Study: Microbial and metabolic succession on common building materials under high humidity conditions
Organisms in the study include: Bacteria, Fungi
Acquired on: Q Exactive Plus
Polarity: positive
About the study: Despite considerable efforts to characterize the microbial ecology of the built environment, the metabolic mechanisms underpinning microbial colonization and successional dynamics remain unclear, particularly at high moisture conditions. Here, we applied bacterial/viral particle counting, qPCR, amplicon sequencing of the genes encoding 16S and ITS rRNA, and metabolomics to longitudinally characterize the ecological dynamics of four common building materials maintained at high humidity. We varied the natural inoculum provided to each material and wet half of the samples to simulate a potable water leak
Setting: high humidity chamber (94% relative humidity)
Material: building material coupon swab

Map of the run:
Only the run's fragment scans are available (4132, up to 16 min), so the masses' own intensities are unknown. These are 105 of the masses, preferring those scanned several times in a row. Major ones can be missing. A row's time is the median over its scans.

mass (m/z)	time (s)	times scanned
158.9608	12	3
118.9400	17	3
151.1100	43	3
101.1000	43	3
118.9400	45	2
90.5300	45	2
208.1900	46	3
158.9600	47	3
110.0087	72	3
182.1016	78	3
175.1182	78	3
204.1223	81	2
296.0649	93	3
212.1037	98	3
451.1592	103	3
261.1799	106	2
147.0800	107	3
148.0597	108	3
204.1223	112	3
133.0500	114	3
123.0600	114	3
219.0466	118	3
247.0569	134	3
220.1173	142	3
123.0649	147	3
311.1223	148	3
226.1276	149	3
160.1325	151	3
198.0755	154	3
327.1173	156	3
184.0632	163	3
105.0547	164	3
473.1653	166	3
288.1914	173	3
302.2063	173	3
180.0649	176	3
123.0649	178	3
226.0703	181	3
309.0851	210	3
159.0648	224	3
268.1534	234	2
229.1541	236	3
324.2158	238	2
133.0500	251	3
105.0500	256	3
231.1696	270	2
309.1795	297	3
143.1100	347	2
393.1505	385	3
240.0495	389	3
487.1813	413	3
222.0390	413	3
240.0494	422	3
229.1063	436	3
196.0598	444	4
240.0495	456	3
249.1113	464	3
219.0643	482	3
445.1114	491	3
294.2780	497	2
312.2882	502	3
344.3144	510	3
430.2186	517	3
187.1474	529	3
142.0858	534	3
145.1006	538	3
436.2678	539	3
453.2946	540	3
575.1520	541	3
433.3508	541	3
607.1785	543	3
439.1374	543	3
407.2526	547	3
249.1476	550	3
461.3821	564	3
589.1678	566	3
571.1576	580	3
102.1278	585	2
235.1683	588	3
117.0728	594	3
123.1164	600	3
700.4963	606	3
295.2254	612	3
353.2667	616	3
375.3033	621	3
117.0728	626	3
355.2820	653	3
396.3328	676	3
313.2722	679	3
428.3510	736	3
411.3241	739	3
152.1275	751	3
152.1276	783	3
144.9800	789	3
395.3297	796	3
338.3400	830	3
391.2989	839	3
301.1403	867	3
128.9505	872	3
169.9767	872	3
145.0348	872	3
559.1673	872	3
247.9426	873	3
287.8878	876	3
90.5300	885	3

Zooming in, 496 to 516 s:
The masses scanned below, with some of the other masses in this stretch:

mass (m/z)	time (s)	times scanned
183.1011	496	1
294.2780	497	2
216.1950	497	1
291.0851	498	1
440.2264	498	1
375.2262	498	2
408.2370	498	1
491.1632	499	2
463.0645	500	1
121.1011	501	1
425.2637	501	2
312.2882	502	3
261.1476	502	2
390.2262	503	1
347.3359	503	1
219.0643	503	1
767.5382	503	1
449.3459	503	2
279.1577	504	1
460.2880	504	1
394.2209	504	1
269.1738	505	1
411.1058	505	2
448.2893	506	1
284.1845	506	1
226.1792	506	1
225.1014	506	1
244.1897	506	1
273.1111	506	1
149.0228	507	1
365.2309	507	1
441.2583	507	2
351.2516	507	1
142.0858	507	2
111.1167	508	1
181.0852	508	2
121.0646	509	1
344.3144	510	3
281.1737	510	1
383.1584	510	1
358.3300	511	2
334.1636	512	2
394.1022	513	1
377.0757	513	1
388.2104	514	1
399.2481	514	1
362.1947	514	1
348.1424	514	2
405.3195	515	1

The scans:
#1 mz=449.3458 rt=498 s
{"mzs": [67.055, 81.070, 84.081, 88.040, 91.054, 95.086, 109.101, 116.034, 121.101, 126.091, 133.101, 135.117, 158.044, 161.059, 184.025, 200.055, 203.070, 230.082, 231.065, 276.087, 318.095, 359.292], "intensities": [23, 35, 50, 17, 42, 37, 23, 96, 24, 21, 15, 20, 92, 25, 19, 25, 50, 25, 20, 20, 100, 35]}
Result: Fragments with one fitting formula: 135.117 C10H15+, 133.101 C10H13+, 126.091 C7H12NO+, 121.101 C9H13+, 116.034 C4H6NO3+, 109.101 C8H13+, 95.086 C7H11+, 91.054 C7H7+, 88.040 C3H6NO2+, 84.081 C5H10N+, 81.070 C6H9+, 67.055 C5H7+. Possible markers: 91.054 (benzyl or tropylium), 84.081 (lysine or pipecolate immonium).

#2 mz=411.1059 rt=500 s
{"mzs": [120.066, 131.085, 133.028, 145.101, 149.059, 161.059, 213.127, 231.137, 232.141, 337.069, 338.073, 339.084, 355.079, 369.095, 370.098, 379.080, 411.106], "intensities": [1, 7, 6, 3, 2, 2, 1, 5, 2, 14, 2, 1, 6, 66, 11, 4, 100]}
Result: C22H19O8+; most likely C22H18O8 as [M+H]+. No structure assigned. Estimated probability 0.94.
Annotated peaks: m/z 131.085 C10H11+ | m/z 133.028 C8H5O2+ | m/z 369.095 C20H17O7+ (C2H2O lost) | m/z 379.080 C21H15O7+ (CH4O lost) | m/z 411.106 C22H19O8+ (precursor)
Structure candidates for C22H18O8 [M+H]+, most likely first: Orlandin, COc1cc(=O)oc2c(-c3c(O)cc(C)c4c(OC)cc(=O)oc34)c(O)cc(C)c12 0.17 | COc1cc(C)c2c(O)cc(=O)oc2c1-c1c(OC)cc(C)c2c(O)cc(=O)oc12 0.09 | COc1cc(C)c2c(OC)cc(=O)oc2c1-c1c(O)cc(C)c2c(O)cc(=O)oc12 (in silico) 0.04 | something else 0.70

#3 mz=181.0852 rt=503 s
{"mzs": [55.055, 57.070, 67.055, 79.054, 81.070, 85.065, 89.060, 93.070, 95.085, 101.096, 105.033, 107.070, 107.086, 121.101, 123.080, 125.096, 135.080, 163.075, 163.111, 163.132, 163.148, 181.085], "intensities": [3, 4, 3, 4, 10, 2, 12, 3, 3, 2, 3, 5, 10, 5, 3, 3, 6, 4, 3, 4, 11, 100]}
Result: C10H13O3+; most likely C10H12O3 as [M+H]+. No structure assigned. Estimated probability 0.89.
Annotated peaks: m/z 55.055 C4H7+ | m/z 57.070 C4H9+ | m/z 67.055 C5H7+ | m/z 79.054 C6H7+ | m/z 81.070 C6H9+ | m/z 85.065 C5H9O+ (C5H4O2 lost) | m/z 89.060 C4H9O2+ (C6H4O lost) | m/z 93.070 C7H9+ (C3H4O3 lost) | m/z 95.085 C7H11+ (C3H2O3 lost) | m/z 105.033 C7H5O+ (C3H8O2 lost) | m/z 107.086 C8H11+ (C2H2O3 lost) | m/z 123.080 C8H11O+ (C2H2O2 lost) | m/z 125.096 C8H13O+ (C2O2 lost) | m/z 135.080 C9H11O+ (CH2O2 lost) | m/z 163.075 C10H11O2+ (H2O lost) | m/z 181.085 C10H13O3+ (precursor)

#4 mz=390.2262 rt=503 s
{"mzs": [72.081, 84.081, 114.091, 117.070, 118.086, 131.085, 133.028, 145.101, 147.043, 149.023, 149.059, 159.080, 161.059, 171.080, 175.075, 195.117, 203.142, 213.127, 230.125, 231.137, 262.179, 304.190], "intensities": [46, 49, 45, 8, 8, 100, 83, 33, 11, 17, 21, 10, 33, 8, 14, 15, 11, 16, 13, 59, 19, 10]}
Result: Ion formula C22H32NO5+; adduct and structure open. Estimated probability 1.00.
Annotated peaks: m/z 72.081 C4H10N+ | m/z 84.081 C5H10N+ | m/z 114.091 C6H12NO+ | m/z 117.070 C9H9+ | m/z 118.086 C5H12NO2+ | m/z 131.085 C10H11+ | m/z 133.028 C8H5O2+ | m/z 145.101 C11H13+ | m/z 147.043 C9H7O2+ | m/z 149.023 C8H5O3+ | m/z 149.059 C9H9O2+ | m/z 159.080 C11H11O+ | m/z 161.059 C10H9O2+ | m/z 171.080 C12H11O+ | m/z 175.075 C11H11O2+ | m/z 195.117 C15H15+ | m/z 203.142 C14H19O+ | m/z 213.127 C15H17O+ | m/z 231.137 C15H19O2+ | m/z 262.179 C16H24NO2+ | m/z 304.190 C18H26NO3+ (C4H6O2 lost)

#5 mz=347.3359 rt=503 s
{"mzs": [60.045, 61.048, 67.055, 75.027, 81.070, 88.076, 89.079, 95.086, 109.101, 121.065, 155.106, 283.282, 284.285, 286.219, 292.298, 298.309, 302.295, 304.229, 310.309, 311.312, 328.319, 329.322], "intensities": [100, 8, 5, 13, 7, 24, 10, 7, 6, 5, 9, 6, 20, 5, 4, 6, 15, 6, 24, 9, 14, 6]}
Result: Fragments with one fitting formula: 109.101 C8H13+, 95.086 C7H11+, 88.076 C4H10NO+, 81.070 C6H9+, 60.045 C2H6NO+.

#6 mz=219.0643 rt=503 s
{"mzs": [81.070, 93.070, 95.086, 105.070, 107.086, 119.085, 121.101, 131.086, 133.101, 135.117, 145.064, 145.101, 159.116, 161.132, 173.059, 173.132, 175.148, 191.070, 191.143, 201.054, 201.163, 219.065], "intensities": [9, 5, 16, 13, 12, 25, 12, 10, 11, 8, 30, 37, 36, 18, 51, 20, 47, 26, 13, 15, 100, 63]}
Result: Ion formula C12H11O4+; adduct and structure open.

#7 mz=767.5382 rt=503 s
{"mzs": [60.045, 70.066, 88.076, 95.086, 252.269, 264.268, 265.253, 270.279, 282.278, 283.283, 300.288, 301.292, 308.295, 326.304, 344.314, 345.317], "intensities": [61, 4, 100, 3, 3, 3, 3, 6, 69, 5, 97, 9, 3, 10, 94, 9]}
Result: Fragments with one fitting formula: 88.076 C4H10NO+, 60.045 C2H6NO+.

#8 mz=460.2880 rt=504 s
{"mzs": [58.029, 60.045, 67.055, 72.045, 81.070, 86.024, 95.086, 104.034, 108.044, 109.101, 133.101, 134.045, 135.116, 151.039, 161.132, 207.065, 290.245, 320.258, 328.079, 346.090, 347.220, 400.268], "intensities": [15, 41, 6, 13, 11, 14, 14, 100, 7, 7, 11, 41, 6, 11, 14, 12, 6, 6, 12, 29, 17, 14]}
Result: Ion formula probably C23H42NO8+. Estimated probability 0.69.
Annotated peaks: m/z 58.029 C2H4NO+ | m/z 60.045 C2H6NO+ | m/z 67.055 C5H7+ | m/z 72.045 C3H6NO+ | m/z 81.070 C6H9+ | m/z 86.024 C3H4NO2+ | m/z 95.086 C7H11+ | m/z 104.034 C3H6NO3+ | m/z 108.044 C6H6NO+ | m/z 109.101 C8H13+ | m/z 133.101 C10H13+ | m/z 134.045 C4H8NO4+ | m/z 135.116 C10H15+ | m/z 151.039 C8H7O3+ | m/z 161.132 C12H17+ | m/z 207.065 C11H11O4+ | m/z 320.258 C20H34NO2+ | m/z 400.268 C21H38NO6+ (C2H4O2 lost)

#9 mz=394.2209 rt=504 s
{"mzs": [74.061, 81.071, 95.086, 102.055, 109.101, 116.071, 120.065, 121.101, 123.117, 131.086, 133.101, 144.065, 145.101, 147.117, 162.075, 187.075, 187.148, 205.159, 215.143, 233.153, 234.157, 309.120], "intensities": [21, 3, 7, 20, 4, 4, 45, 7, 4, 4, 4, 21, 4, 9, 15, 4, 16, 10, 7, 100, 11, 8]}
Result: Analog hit: Berkedrimane A | CC(=O)NC(C(=O)OC1CCC(C)(C)C2CC=C3C(=O)OCC3C12C)C(C)C | [M+H]+ | delta +1.9793 | +O -CH2. Ion C21H32NO6+, neutral C21H31NO6. The formula is firmer than the structure.
Annotated peaks: m/z 74.061 C3H8NO+ | m/z 81.071 C6H9+ | m/z 95.086 C7H11+ | m/z 109.101 C8H13+ | m/z 116.071 C5H10NO2+ | m/z 120.065 C4H10NO3+ | m/z 121.101 C9H13+ | m/z 123.117 C9H15+ | m/z 131.086 C10H11+ | m/z 133.101 C10H13+ | m/z 144.065 C6H10NO3+ | m/z 145.101 C11H13+ | m/z 147.117 C11H15+ | m/z 187.148 C14H19+ | m/z 205.159 C14H21O+ | m/z 215.143 C15H19O+ | m/z 233.153 C15H21O2+

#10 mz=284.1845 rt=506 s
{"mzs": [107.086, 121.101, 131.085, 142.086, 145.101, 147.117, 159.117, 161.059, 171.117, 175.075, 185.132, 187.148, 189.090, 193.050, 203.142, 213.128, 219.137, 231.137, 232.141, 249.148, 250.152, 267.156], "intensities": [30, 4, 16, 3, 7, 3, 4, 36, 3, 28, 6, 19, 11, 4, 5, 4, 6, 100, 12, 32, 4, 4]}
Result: C15H26NO4+; most likely C15H22O4 as [M+NH4]+. No structure assigned. Estimated probability 0.98.
Annotated peaks: m/z 107.086 C8H11+ | m/z 131.085 C10H11+ | m/z 145.101 C11H13+ | m/z 185.132 C14H17+ | m/z 187.148 C14H19+ | m/z 189.090 C12H13O2+ | m/z 203.142 C14H19O+ | m/z 219.137 C14H19O2+ | m/z 231.137 C15H19O2+ (2 H2O + NH3 lost) | m/z 249.148 C15H21O3+ (H2O + NH3 lost)

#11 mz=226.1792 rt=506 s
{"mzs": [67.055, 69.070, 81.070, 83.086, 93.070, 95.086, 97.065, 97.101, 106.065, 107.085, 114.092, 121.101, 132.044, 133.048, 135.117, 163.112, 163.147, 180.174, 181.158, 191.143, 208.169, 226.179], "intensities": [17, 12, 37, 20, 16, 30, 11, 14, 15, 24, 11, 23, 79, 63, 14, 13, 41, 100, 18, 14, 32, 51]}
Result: Ion formula C13H24NO2+; adduct and structure open. Estimated probability 0.93.
Annotated peaks: m/z 67.055 C5H7+ | m/z 69.070 C5H9+ | m/z 81.070 C6H9+ | m/z 83.086 C6H11+ | m/z 93.070 C7H9+ | m/z 95.086 C7H11+ | m/z 97.065 C6H9O+ | m/z 97.101 C7H13+ | m/z 106.065 C7H8N+ | m/z 107.085 C8H11+ | m/z 114.092 C6H12NO+ | m/z 121.101 C9H13+ | m/z 135.117 C10H15+ (C3H9NO2 lost) | m/z 163.112 C11H15O+ | m/z 163.147 C12H19+ (CH5NO2 lost) | m/z 180.174 C12H22N+ (CH2O2 lost) | m/z 181.158 C12H21O+ (CH3NO lost) | m/z 191.143 C13H19O+ (H2O + NH3 lost) | m/z 208.169 C13H22NO+ (H2O lost) | m/z 226.179 C13H24NO2+ (precursor)

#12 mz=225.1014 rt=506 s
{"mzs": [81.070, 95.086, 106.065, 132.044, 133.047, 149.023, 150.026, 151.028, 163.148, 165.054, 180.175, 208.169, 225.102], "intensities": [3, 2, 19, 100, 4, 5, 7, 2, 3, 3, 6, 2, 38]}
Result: Ion formula C14H13N2O+; adduct and structure open. Estimated probability 0.99.
Annotated peaks: m/z 106.065 C7H8N+ | m/z 132.044 C8H6NO+ (C6H7N lost) | m/z 225.102 C14H13N2O+ (precursor)

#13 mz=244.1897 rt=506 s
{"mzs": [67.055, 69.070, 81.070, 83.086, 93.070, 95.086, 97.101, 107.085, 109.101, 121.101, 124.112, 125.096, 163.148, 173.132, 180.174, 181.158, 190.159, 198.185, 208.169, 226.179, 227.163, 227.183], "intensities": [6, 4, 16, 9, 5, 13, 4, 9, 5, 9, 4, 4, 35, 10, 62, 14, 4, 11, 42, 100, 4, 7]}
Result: C13H26NO3+; most likely C13H25NO3 as [M+H]+. No structure assigned. Estimated probability 0.98. Likely class: Fatty Acyls.
Annotated peaks: m/z 67.055 C5H7+ | m/z 69.070 C5H9+ | m/z 81.070 C6H9+ | m/z 83.086 C6H11+ | m/z 93.070 C7H9+ | m/z 95.086 C7H11+ | m/z 97.101 C7H13+ | m/z 107.085 C8H11+ | m/z 109.101 C8H13+ | m/z 121.101 C9H13+ | m/z 124.112 C8H14N+ | m/z 125.096 C8H13O+ | m/z 163.148 C12H19+ | m/z 173.132 C13H17+ | m/z 180.174 C12H22N+ (CH2O2 + H2O lost) | m/z 181.158 C12H21O+ (CH5NO2 lost) | m/z 190.159 C13H20N+ (3 H2O lost) | m/z 198.185 C12H24NO+ (CH2O2 lost) | m/z 208.169 C13H22NO+ (2 H2O lost) | m/z 226.179 C13H24NO2+ (H2O lost) | m/z 227.163 C13H23O3+ (NH3 lost)
Structure candidates for C13H25NO3 [M+H]+, most likely first: 13-amino-13-oxotridecanoic acid, NC(=O)CCCCCCCCCCCC(=O)O (in silico) 0.21 | something else 0.79

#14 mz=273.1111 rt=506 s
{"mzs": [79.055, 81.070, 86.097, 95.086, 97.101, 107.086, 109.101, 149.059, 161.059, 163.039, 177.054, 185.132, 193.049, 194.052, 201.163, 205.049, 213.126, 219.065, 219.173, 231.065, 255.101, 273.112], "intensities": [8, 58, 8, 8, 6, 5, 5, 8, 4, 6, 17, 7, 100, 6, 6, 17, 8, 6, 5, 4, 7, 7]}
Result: Ion formula C16H17O4+; adduct and structure open. Estimated probability 1.00.
Annotated peaks: m/z 79.055 C6H7+ | m/z 81.070 C6H9+ | m/z 95.086 C7H11+ | m/z 107.086 C8H11+ | m/z 109.101 C8H13+ | m/z 149.059 C9H9O2+ | m/z 161.059 C10H9O2+ | m/z 163.039 C9H7O3+ | m/z 177.054 C10H9O3+ (C6H8O lost) | m/z 185.132 C14H17+ (C2O4 lost) | m/z 193.049 C10H9O4+ (C6H8 lost) | m/z 205.049 C11H9O4+ (C5H8 lost) | m/z 219.065 C12H11O4+ (C4H6 lost) | m/z 231.065 C13H11O4+ (C3H6 lost) | m/z 255.101 C16H15O3+ (H2O lost) | m/z 273.112 C16H17O4+ (precursor)

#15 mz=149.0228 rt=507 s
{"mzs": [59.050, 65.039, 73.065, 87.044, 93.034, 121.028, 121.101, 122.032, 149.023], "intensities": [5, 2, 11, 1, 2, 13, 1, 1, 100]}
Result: Ion formula C8H5O3+; adduct and structure open. Estimated probability 1.00.
Annotated peaks: m/z 65.039 C5H5+ (C3O3 lost) | m/z 93.034 C6H5O+ (C2O2 lost) | m/z 121.028 C7H5O2+ (CO lost) | m/z 149.023 C8H5O3+ (precursor)

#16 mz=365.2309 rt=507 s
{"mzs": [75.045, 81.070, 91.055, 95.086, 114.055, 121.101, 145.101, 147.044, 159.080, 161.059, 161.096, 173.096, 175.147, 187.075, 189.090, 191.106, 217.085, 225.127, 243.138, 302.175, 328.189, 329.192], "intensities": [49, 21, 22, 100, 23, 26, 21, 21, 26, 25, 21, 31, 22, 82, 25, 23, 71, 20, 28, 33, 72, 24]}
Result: Ion formula C21H33O5+; adduct and structure open. Estimated probability 0.98.
Annotated peaks: m/z 75.045 C3H7O2+ | m/z 81.070 C6H9+ | m/z 91.055 C7H7+ | m/z 95.086 C7H11+ | m/z 121.101 C9H13+ | m/z 145.101 C11H13+ | m/z 147.044 C9H7O2+ | m/z 159.080 C11H11O+ | m/z 161.059 C10H9O2+ | m/z 161.096 C11H13O+ | m/z 173.096 C12H13O+ | m/z 175.147 C13H19+ | m/z 187.075 C12H11O2+ | m/z 189.090 C12H13O2+ | m/z 191.106 C12H15O2+

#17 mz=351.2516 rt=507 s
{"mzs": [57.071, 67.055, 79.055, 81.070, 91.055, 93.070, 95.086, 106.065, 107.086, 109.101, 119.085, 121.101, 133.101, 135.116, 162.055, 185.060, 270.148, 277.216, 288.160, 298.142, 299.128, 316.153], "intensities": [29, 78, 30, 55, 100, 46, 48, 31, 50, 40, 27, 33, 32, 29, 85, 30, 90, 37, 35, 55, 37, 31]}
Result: Ion formula C21H35O4+; adduct and structure open. Estimated probability 1.00.
Annotated peaks: m/z 57.071 C4H9+ | m/z 67.055 C5H7+ | m/z 79.055 C6H7+ | m/z 81.070 C6H9+ | m/z 91.055 C7H7+ | m/z 93.070 C7H9+ | m/z 95.086 C7H11+ | m/z 107.086 C8H11+ | m/z 109.101 C8H13+ | m/z 119.085 C9H11+ | m/z 121.101 C9H13+ | m/z 133.101 C10H13+ | m/z 135.116 C10H15+ | m/z 277.216 C18H29O2+ (C3H6O2 lost)
Structure candidates, most likely first: Tetrahydrocorticosterone, CC12CC(O)C3C(CCC4CC(O)CCC43C)C1CCC2C(=O)CO as [M+H]+ 0.13 | Beta-Cortol, CC12CCC(O)CC1CCC1C2C(O)CC2(C)C1CCC2(O)C(O)CO as [M+H-H2O]+ 0.05 | something else 0.82

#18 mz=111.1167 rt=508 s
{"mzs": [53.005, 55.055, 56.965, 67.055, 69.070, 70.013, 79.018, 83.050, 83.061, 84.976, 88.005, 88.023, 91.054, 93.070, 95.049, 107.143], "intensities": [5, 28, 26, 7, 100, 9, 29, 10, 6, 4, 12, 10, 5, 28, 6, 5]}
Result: Ion formula C8H15+; adduct and structure open. Estimated probability 1.00.
Annotated peaks: m/z 55.055 C4H7+ (C4H8 lost) | m/z 67.055 C5H7+ (C3H8 lost) | m/z 69.070 C5H9+ (C3H6 lost)

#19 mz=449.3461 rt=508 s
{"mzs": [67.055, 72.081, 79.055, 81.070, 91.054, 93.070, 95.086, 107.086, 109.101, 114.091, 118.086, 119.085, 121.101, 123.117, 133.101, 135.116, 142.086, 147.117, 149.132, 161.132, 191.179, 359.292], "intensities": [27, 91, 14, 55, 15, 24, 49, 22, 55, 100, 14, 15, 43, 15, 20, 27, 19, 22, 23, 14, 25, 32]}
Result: Tentative formulas, best first: C25H45N4O3+ 0.27. Fragments with one fitting formula: 161.132 C12H17+, 149.132 C11H17+, 147.117 C11H15+, 135.116 C10H15+, 133.101 C10H13+, 123.117 C9H15+, 121.101 C9H13+, 119.085 C9H11+, 118.086 C5H12NO2+, 114.091 C6H12NO+, 109.101 C8H13+, 107.086 C8H11+, 95.086 C7H11+, 93.070 C7H9+, 91.054 C7H7+, 81.070 C6H9+, 79.055 C6H7+, 72.081 C4H10N+, 67.055 C5H7+.

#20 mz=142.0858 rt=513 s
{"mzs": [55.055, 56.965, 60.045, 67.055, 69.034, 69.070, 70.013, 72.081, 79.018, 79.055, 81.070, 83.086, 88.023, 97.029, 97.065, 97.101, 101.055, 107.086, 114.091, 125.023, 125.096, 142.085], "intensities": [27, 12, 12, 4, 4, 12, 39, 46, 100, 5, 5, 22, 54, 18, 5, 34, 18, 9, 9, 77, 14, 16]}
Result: Ion formula C7H12NO2+; adduct and structure open.

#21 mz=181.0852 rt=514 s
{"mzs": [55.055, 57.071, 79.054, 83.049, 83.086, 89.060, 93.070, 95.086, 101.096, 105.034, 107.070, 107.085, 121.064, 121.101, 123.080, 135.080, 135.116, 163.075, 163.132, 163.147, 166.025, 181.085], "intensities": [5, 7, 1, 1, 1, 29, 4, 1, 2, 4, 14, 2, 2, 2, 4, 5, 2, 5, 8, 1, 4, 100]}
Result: C10H13O3+; most likely C10H12O3 as [M+H]+. No structure assigned. Estimated probability 0.90.
Annotated peaks: m/z 55.055 C4H7+ | m/z 57.071 C4H9+ | m/z 79.054 C6H7+ | m/z 83.049 C5H7O+ (C5H6O2 lost) | m/z 83.086 C6H11+ (C4H2O3 lost) | m/z 89.060 C4H9O2+ (C6H4O lost) | m/z 93.070 C7H9+ (C3H4O3 lost) | m/z 95.086 C7H11+ (C3H2O3 lost) | m/z 105.034 C7H5O+ (C3H8O2 lost) | m/z 107.085 C8H11+ (C2H2O3 lost) | m/z 121.064 C8H9O+ (C2H4O2 lost) | m/z 123.080 C8H11O+ (C2H2O2 lost) | m/z 135.080 C9H11O+ (CH2O2 lost) | m/z 163.075 C10H11O2+ (H2O lost) | m/z 181.085 C10H13O3+ (precursor)

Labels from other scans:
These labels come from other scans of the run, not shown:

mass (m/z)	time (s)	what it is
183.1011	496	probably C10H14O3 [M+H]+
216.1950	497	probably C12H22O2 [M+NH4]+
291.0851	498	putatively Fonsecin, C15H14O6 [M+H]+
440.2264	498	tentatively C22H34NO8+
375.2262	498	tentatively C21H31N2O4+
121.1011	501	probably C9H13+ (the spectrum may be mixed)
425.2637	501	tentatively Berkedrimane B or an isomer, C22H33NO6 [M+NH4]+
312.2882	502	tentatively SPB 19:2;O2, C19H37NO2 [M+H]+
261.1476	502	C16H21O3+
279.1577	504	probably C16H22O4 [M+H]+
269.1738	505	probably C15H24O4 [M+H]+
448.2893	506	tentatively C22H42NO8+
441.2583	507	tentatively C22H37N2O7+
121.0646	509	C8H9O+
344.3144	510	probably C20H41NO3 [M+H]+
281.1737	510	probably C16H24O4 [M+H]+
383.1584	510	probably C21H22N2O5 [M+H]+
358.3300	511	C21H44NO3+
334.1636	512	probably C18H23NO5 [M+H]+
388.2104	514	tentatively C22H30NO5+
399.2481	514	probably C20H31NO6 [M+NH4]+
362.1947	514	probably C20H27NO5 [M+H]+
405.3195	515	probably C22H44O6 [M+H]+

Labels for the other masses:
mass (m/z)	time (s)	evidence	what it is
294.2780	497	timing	probably [M+H-H2O]+ of the molecule that gives 312.2882 (tentatively SPB 19:2;O2)
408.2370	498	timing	probably [M+H]+ of the molecule that gives 425.2637 (tentatively Berkedrimane B or an isomer)
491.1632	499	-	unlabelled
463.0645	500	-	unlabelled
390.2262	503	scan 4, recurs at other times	C22H32NO5+ (perhaps background, or a peak's tail)
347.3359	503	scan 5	unlabelled
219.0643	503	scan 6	probably C12H11O4+
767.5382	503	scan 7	unlabelled
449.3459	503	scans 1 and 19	unlabelled
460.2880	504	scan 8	tentatively C23H42NO8+
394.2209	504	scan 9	probably C21H31NO6 [M+H]+
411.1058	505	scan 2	probably C22H18O8 [M+H]+
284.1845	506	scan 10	probably C15H22O4 [M+NH4]+
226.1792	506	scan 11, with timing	probably [M+H-H2O]+ of the molecule that gives 244.1897 (C13H25NO3)
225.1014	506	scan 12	C14H13N2O+
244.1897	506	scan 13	probably C13H25NO3 [M+H]+
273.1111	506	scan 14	C16H17O4+
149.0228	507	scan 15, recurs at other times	C8H5O3+ (perhaps background, or a peak's tail)
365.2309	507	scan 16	C21H33O5+
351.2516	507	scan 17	C21H35O4+
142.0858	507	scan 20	probably C7H12NO2+
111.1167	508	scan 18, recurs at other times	C8H15+ (perhaps background, or a peak's tail)
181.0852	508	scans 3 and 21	probably C10H12O3 [M+H]+
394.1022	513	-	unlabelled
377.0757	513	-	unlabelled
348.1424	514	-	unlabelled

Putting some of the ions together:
- At 501 s, 2 masses probably come from one molecule, tentatively Berkedrimane B or an isomer (C22H33NO6): 425.2637 [M+NH4]+ and 408.2370 [M+H]+.
- At 502 s, 2 masses probably come from one molecule, tentatively SPB 19:2;O2 (C19H37NO2): 312.2882 [M+H]+ and 294.2780 [M+H-H2O]+.
- At 506 s, 2 masses probably come from one molecule, C13H25NO3: 244.1897 [M+H]+ and 226.1792 [M+H-H2O]+.